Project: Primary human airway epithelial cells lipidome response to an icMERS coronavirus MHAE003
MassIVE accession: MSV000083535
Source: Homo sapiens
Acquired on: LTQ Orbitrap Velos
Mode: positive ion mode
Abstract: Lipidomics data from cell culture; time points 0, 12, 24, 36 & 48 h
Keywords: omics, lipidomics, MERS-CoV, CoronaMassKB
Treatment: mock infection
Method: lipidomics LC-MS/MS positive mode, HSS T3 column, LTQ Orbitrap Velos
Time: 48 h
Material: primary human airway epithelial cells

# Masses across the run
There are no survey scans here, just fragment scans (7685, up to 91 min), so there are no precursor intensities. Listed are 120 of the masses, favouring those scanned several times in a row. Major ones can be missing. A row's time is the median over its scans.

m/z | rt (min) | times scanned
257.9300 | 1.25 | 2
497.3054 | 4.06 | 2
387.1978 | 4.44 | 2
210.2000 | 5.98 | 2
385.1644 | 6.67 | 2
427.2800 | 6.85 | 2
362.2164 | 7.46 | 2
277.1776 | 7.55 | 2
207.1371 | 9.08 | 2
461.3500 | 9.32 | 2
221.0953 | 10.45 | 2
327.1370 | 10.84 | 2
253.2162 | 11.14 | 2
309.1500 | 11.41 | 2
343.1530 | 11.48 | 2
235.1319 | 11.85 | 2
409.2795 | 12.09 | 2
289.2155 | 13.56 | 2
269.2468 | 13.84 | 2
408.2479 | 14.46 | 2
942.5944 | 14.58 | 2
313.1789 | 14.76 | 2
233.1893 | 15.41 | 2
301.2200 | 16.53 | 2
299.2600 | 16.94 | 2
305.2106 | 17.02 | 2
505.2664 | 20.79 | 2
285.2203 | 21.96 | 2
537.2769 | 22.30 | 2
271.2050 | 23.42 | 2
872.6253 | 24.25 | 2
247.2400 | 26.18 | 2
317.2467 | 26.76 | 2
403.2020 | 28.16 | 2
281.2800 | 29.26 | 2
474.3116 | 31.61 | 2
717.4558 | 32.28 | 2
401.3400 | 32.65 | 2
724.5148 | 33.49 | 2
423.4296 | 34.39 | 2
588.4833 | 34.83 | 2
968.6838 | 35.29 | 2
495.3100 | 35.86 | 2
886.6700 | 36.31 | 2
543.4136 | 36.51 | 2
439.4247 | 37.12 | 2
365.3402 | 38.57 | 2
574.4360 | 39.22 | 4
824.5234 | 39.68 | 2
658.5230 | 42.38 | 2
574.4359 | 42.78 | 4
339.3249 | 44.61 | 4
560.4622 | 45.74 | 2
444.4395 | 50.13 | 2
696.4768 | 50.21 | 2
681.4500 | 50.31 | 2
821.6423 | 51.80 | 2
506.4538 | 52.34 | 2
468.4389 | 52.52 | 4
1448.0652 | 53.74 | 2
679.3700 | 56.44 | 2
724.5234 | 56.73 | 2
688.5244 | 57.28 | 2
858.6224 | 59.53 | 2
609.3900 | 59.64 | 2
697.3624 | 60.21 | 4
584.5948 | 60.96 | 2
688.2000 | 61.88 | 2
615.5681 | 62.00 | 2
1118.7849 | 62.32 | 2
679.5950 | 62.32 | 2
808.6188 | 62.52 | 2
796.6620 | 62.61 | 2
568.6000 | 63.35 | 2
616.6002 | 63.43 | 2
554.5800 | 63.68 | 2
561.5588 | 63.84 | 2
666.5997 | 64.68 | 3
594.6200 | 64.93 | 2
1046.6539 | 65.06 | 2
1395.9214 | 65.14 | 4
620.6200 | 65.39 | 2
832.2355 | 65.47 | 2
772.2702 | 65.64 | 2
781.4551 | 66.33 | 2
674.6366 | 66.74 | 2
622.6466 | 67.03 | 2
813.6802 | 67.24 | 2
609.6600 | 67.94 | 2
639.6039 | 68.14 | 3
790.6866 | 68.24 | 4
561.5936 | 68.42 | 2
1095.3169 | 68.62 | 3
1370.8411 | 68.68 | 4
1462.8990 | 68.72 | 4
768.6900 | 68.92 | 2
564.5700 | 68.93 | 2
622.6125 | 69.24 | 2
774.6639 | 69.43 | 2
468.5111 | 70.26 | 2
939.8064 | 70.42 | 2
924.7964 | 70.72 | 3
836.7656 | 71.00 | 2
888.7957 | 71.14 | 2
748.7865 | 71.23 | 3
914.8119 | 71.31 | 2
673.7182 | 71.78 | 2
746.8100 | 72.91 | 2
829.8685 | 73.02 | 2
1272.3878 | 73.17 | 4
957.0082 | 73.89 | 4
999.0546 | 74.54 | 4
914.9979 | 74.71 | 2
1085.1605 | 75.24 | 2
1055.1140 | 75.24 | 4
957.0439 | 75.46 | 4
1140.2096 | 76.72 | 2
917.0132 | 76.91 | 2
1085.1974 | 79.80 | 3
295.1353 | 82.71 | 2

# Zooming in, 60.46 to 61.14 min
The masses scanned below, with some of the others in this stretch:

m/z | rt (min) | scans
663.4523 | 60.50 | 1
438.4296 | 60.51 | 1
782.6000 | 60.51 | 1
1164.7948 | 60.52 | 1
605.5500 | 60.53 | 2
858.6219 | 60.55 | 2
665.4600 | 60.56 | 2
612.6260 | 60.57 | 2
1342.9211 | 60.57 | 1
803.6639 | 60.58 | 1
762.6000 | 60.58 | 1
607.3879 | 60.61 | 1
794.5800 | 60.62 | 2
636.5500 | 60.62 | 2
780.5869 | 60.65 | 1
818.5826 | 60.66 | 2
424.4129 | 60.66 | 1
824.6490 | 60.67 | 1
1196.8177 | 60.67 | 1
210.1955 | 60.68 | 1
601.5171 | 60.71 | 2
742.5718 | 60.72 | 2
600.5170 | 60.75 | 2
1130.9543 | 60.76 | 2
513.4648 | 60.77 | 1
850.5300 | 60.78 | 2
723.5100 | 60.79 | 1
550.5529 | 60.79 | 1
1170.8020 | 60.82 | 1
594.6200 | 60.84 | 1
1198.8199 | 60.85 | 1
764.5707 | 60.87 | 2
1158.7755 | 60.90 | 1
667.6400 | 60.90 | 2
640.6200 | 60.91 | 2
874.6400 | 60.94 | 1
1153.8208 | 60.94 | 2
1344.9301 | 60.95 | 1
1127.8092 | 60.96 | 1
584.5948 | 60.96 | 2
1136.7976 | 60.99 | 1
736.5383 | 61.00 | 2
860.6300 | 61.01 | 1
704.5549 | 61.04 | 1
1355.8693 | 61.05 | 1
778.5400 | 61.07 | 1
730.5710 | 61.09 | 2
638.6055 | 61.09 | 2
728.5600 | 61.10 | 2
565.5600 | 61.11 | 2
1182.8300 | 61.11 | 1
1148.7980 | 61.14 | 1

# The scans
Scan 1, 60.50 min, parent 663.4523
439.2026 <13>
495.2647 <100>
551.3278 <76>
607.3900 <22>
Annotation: Likely Tris(2,4-di-tert-butylphenyl)phosphate, CC(C)(C)c1ccc(OP(=O)(Oc2ccc(C(C)(C)C)cc2C(C)(C)C)Oc2ccc(C(C)(C)C)cc2C(C)(C)C)c(C(C)(C)C)c1 (C42H63O4P, [M+H]+). Class: Organic phosphoric acids and derivatives.
Structure candidates for C42H63O4P [M+H]+, most likely first:
0.80 Tris(2,4-di-tert-butylphenyl)phosphate, CC(C)(C)c1ccc(OP(=O)(Oc2ccc(C(C)(C)C)cc2C(C)(C)C)Oc2ccc(C(C)(C)C)cc2C(C)(C)C)c(C(C)(C)C)c1
0.04 tris(3,5-ditert-butylphenyl) phosphate, CC(C)(C)c1cc(OP(=O)(Oc2cc(C(C)(C)C)cc(C(C)(C)C)c2)Oc2cc(C(C)(C)C)cc(C(C)(C)C)c2)cc(C(C)(C)C)c1
0.16 none of these
Assigned peaks:
607.3900 = C38H56O4P+ (loss of C4H8)
551.3278 = C34H48O4P+
495.2647 = C30H40O4P+
439.2026 = C26H32O4P+

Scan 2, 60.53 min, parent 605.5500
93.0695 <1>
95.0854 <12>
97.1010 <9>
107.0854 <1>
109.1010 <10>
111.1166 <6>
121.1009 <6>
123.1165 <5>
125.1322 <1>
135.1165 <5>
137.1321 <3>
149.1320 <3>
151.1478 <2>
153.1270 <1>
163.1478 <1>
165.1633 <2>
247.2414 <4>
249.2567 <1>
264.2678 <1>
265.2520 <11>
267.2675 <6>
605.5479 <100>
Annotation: Ion formula C39H73O4+; adduct and structure open. Class: Glycerolipids.
Assigned peaks:
605.5479 = precursor
267.2675 = C18H35O+
265.2520 = C18H33O+
249.2567 = C18H33+
247.2414 = C18H31+
165.1633 = C12H21+
163.1478 = C12H19+
153.1270 = C10H17O+
151.1478 = C11H19+
149.1320 = C11H17+
137.1321 = C10H17+
135.1165 = C10H15+
125.1322 = C9H17+
123.1165 = C9H15+
121.1009 = C9H13+
111.1166 = C8H15+
109.1010 = C8H13+
107.0854 = C8H11+
97.1010 = C7H13+
95.0854 = C7H11+
93.0695 = C7H9+

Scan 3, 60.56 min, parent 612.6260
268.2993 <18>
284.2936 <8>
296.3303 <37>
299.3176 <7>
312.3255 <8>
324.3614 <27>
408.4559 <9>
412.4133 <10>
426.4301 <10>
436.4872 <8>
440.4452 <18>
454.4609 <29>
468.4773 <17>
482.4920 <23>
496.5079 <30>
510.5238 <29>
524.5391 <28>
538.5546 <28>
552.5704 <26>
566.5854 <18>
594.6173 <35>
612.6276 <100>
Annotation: Formula only (level 4): C39H81NO3, [M+H]+.
Assigned peaks:
612.6276 = precursor
594.6173 = C39H80NO2+ (loss of H2O)
566.5854 = C37H76NO2+ (loss of C2H6O)
552.5704 = C36H74NO2+ (loss of C3H8O)
538.5546 = C35H72NO2+ (loss of C4H10O)
524.5391 = C34H70NO2+ (loss of C5H12O)
510.5238 = C33H68NO2+
496.5079 = C32H66NO2+
482.4920 = C31H64NO2+
468.4773 = C30H62NO2+
454.4609 = C29H60NO2+
440.4452 = C28H58NO2+
436.4872 = C30H62N+
426.4301 = C27H56NO2+
412.4133 = C26H54NO2+
408.4559 = C28H58N+
324.3614 = C22H46N+
312.3255 = C20H42NO+
296.3303 = C20H42N+
284.2936 = C18H38NO+
268.2993 = C18H38N+

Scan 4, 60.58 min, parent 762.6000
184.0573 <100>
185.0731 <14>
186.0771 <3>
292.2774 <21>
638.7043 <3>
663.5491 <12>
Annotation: Ion formula probably C42H85NO8P+. This scan alone may not settle the call.

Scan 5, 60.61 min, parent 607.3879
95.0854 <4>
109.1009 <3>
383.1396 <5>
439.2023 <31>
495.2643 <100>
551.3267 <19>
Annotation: Likely formula C38H55O4P ([M+H]+, ion C38H56O4P+). Class: Organic phosphoric acids and derivatives.
Structure candidates for C38H55O4P [M+H]+, most likely first:
0.16 CC(C)(C)c1ccc(OP(=O)(Oc2ccc(C(C)(C)C)cc2C(C)(C)C)Oc2ccc(C(C)(C)C)cc2C(C)(C)C)cc1 (in silico)
0.04 (2-tert-butylphenyl) bis(2,4-ditert-butylphenyl) phosphate, CC(C)(C)c1ccc(OP(=O)(Oc2ccccc2C(C)(C)C)Oc2ccc(C(C)(C)C)cc2C(C)(C)C)c(C(C)(C)C)c1
0.80 none of these
Assigned peaks:
551.3267 = C34H48O4P+ (loss of C4H8)
495.2643 = C30H40O4P+
439.2023 = C26H32O4P+
383.1396 = C22H24O4P+
95.0854 = C7H11+

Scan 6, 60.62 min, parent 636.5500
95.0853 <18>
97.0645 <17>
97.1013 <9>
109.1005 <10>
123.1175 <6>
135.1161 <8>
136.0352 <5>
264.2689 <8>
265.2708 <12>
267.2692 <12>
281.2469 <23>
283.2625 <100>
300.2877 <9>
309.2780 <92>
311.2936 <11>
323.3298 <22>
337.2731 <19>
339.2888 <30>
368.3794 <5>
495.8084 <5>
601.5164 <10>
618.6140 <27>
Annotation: DG 18:1_18:2, C39H70O5, [M+NH4]+; diacylglycerol by its class-specific fragments.
Assigned peaks:
601.5164 = C39H69O4+ (loss of H2O + NH3)
339.2888 = C21H39O3+
337.2731 = C21H37O3+
323.3298 = C22H43O+
311.2936 = C20H39O2+
309.2780 = C20H37O2+
300.2877 = C18H38NO2+
283.2625 = C18H35O2+
281.2469 = C18H33O2+
267.2692 = C18H35O+
264.2689 = C18H34N+
135.1161 = C10H15+
123.1175 = C9H15+
109.1005 = C8H13+
97.1013 = C7H13+
97.0645 = C6H9O+
95.0853 = C7H11+

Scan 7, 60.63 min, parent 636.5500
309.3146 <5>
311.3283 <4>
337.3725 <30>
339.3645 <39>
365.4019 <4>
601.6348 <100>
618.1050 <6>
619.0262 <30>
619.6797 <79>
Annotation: Ion formula C39H74NO5+; adduct and structure open. This scan alone may not settle the call. Much of the strong signal is not assigned to this ion.

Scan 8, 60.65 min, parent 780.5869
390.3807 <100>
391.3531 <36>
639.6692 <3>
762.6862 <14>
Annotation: Ion formula probably C45H83NO7P+. This scan alone may not settle the call. Much of the strong signal is not assigned to this ion.

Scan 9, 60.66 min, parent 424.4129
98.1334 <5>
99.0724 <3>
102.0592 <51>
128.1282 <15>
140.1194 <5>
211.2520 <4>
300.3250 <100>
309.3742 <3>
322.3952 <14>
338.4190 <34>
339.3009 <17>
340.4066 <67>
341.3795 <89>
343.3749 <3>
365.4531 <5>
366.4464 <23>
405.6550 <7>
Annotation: Ion formula probably C27H54NO2+.

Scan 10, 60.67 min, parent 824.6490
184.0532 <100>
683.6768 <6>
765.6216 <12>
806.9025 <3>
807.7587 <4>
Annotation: Ion formula probably C48H91NO7P+. This scan alone may not settle the call.

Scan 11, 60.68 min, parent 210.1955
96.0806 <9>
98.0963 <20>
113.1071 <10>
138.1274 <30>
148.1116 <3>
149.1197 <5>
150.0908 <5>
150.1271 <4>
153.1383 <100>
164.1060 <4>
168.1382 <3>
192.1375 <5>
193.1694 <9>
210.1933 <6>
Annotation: Likely formula C12H23N3 ([M+H]+, ion C12H24N3+).
Assigned peaks:
193.1694 = C12H21N2+ (loss of NH3)
153.1383 = C9H17N2+ (loss of C3H7N)
150.1271 = C10H16N+ (loss of C2H8N2)
138.1274 = C9H16N+ (loss of C3H8N2)
113.1071 = C6H13N2+ (loss of C6H11N)
98.0963 = C6H12N+
96.0806 = C6H10N+

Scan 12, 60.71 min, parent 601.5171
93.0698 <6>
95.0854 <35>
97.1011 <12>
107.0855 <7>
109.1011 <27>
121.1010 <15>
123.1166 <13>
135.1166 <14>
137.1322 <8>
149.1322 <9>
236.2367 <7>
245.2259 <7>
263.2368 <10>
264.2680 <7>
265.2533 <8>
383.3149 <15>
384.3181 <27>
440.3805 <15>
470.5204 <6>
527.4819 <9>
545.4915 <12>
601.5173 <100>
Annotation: Likely formula C39H70O5 ([M+H-H2O]+, ion C39H69O4+).
Assigned peaks:
601.5173 = precursor
545.4915 = C36H65O3+ (loss of C3H4O)
527.4819 = C36H63O2+ (loss of C3H6O2)
383.3149 = C23H43O4+
265.2533 = C18H33O+
263.2368 = C18H31O+
245.2259 = C18H29+
149.1322 = C11H17+
137.1322 = C10H17+
135.1166 = C10H15+
123.1166 = C9H15+
121.1010 = C9H13+
109.1011 = C8H13+
107.0855 = C8H11+
97.1011 = C7H13+
95.0854 = C7H11+
93.0698 = C7H9+

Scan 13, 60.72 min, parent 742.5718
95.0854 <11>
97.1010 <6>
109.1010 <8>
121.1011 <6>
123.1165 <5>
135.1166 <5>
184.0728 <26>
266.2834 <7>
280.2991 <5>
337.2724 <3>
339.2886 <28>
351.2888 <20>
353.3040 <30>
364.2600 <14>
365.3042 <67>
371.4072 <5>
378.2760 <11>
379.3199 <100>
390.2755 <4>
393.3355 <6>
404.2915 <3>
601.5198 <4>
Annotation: Likely formula C42H80NO7P ([M+H]+, ion C42H81NO7P+). Class: Glycerophospholipids.
Assigned peaks:
601.5198 = C39H69O4+
393.3355 = C25H45O3+
379.3199 = C24H43O3+
365.3042 = C23H41O3+
364.2600 = C18H39NO4P+
353.3040 = C22H41O3+
351.2888 = C22H39O3+
339.2886 = C21H39O3+
280.2991 = C19H38N+
266.2834 = C18H36N+
184.0728 = C5H15NO4P+
135.1166 = C10H15+
123.1165 = C9H15+
121.1011 = C9H13+
109.1010 = C8H13+
97.1010 = C7H13+
95.0854 = C7H11+

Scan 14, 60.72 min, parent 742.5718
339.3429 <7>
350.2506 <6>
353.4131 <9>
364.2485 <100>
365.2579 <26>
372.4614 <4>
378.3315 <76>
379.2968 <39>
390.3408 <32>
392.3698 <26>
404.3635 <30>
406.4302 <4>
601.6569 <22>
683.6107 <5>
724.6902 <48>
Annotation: Likely the lipid PC 34:1 (C42H82NO8P, [M+H-H2O]+).
Assigned peaks:
364.2485 = C21H34NO4+
353.4131 = C25H53+

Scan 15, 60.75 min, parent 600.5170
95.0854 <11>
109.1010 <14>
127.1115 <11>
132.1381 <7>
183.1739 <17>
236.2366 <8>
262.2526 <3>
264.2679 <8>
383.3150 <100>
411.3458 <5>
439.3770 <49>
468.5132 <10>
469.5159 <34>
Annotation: [M+NH4]+ of TG 32:0, C35H66O6 (rule-based lipid annotation).
Assigned peaks:
468.5132 = C31H66NO+
439.3770 = C27H51O4+
411.3458 = C25H47O4+
383.3150 = C23H43O4+
264.2679 = C18H34N+
236.2366 = C16H30N+
183.1739 = C12H23O+
132.1381 = C7H18NO+
127.1115 = C8H15O+
109.1010 = C8H13+
95.0854 = C7H11+

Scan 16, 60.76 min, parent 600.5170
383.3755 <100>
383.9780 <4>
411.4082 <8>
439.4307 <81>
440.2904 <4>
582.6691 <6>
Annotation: Ion formula C35H70NO6+; adduct and structure open. Class: Glycerolipids. This scan alone may not settle the call.
Assigned peaks:
439.4307 = C32H55+

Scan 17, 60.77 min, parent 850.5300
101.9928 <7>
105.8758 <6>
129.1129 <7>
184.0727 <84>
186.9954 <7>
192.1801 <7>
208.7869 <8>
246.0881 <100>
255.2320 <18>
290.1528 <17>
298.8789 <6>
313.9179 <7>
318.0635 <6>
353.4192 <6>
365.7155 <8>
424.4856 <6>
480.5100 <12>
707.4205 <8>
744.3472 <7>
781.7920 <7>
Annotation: [M+H]+ of PC 42:12, C50H76NO8P (rule-based lipid annotation).
Assigned peaks:
480.5100 = C32H66NO+
424.4856 = C29H62N+
255.2320 = C16H31O2+
246.0881 = C10H17NO4P+
184.0727 = C5H15NO4P+

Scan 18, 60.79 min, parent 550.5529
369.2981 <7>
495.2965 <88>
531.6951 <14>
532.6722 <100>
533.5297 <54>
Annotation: Ion formula C36H72NO2+; adduct and structure open.

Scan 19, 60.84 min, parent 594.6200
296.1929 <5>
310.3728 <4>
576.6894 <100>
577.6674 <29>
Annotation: Likely inorganic or metal-containing ion. This scan alone may not settle the call.

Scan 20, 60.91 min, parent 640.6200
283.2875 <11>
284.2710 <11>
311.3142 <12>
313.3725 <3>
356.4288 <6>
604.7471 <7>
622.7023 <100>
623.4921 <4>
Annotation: Ion formula C40H82NO4+; adduct and structure open. This scan alone may not settle the call. Much of the strong signal is not assigned to this ion.

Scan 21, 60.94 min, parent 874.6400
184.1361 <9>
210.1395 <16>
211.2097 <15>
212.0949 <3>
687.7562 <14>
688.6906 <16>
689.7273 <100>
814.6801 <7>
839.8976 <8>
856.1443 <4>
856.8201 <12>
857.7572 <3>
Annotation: Ion formula probably C48H91NO10P+. What was isolated is the M+2 isotope of that ion.

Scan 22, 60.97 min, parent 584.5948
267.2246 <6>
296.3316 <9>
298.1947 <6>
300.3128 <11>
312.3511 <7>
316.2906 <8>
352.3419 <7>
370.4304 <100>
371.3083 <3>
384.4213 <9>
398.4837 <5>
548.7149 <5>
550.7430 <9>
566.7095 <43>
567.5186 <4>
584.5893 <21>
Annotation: Ion formula probably C37H78NO3+. This scan alone may not settle the call. Much of the strong signal is not assigned to this ion.

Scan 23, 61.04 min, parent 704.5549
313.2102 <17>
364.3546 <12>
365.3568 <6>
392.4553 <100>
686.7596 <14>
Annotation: Ion formula probably C39H79NO7P+. This scan alone may not settle the call.

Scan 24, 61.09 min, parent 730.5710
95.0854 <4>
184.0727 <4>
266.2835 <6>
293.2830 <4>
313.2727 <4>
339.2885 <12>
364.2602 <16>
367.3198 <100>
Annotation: Ion formula C41H81NO7P+; adduct and structure open. Class: Glycerophospholipids.
Assigned peaks:
367.3198 = C23H43O3+
339.2885 = C21H39O3+
313.2727 = C19H37O3+
293.2830 = C20H37O+
266.2835 = C18H36N+

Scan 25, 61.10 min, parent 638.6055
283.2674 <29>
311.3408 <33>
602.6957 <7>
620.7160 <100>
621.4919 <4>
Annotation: Ion formula probably C40H80NO4+. Much of the strong signal is not assigned to this ion.

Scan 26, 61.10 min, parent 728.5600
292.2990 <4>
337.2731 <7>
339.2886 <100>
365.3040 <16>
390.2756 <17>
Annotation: Ion formula probably C41H79NO7P+. Class: Glycerophospholipids.
Assigned peaks:
365.3040 = C23H41O3+
339.2886 = C21H39O3+
337.2731 = C21H37O3+

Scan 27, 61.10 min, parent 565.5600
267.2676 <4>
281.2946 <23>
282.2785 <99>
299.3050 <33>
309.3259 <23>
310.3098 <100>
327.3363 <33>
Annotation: Likely N-[2-(hexadecanoylamino)ethyl]octadecanamide, CCCCCCCCCCCCCCCCCC(=O)NCCNC(=O)CCCCCCCCCCCCCCC or a close isomer (C36H72N2O2, [M+H]+). Class: Fatty Acyls.
Assigned peaks:
327.3363 = C20H43N2O+
310.3098 = C20H40NO+
309.3259 = C20H41N2+
299.3050 = C18H39N2O+
282.2785 = C18H36NO+
281.2946 = C18H37N2+

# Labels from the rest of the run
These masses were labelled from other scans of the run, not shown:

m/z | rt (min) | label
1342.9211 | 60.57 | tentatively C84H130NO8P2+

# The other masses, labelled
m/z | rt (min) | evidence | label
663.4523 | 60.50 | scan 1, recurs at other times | likely Tris(2,4-di-tert-butylphenyl)phosphate, C42H63O4P [M+H]+, usually a lab contaminant (perhaps background, or a peak's tail)
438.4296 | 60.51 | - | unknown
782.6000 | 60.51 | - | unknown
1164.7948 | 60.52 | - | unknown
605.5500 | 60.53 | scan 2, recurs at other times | C39H73O4+ (perhaps background, or a peak's tail)
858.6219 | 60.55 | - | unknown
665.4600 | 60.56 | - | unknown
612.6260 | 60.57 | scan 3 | probably C39H81NO3 [M+H]+
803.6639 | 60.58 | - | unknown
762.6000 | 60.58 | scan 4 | tentatively C42H85NO8P+
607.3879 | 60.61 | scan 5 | probably C38H55O4P [M+H]+
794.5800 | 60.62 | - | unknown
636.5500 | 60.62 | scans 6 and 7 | DG 18:1_18:2, C39H70O5 [M+NH4]+
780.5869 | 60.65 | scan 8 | tentatively C45H83NO7P+ (the spectrum may be mixed)
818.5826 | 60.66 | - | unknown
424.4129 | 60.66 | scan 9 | tentatively C27H54NO2+
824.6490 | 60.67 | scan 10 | tentatively C48H91NO7P+
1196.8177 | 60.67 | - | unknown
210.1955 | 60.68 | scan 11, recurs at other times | probably C12H23N3 [M+H]+ (perhaps background, or a peak's tail)
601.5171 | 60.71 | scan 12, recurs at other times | probably C39H70O5 [M+H-H2O]+ (perhaps background, or a peak's tail)
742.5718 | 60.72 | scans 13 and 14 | likely PC 34:1, C42H82NO8P [M+H-H2O]+
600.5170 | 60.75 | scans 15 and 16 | TG 32:0, C35H66O6 [M+NH4]+
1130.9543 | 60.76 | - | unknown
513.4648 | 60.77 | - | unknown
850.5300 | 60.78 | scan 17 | PC 42:12, C50H76NO8P [M+H]+
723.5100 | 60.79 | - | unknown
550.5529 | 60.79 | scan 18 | probably C36H72NO2+
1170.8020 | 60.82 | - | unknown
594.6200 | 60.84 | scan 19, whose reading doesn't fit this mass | unknown
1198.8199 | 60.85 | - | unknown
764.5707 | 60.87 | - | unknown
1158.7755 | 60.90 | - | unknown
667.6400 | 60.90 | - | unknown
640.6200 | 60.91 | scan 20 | probably C40H82NO4+ (the spectrum may be mixed)
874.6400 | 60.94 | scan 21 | perhaps an isotope peak of C48H91NO10P+
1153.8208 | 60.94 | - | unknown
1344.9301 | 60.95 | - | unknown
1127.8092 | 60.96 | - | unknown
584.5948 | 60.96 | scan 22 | tentatively C37H78NO3+ (the spectrum may be mixed)
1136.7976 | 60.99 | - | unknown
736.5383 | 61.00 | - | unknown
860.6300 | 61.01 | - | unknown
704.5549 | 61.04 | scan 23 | tentatively C39H79NO7P+
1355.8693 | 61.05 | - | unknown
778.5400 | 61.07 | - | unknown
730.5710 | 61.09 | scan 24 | C41H81NO7P+
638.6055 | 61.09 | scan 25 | tentatively C40H80NO4+ (the spectrum may be mixed)
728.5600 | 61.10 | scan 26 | tentatively C41H79NO7P+
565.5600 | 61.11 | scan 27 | likely N-[2-(hexadecanoylamino)ethyl]octadecanamide or an isomer, C36H72N2O2 [M+H]+, usually a lab contaminant
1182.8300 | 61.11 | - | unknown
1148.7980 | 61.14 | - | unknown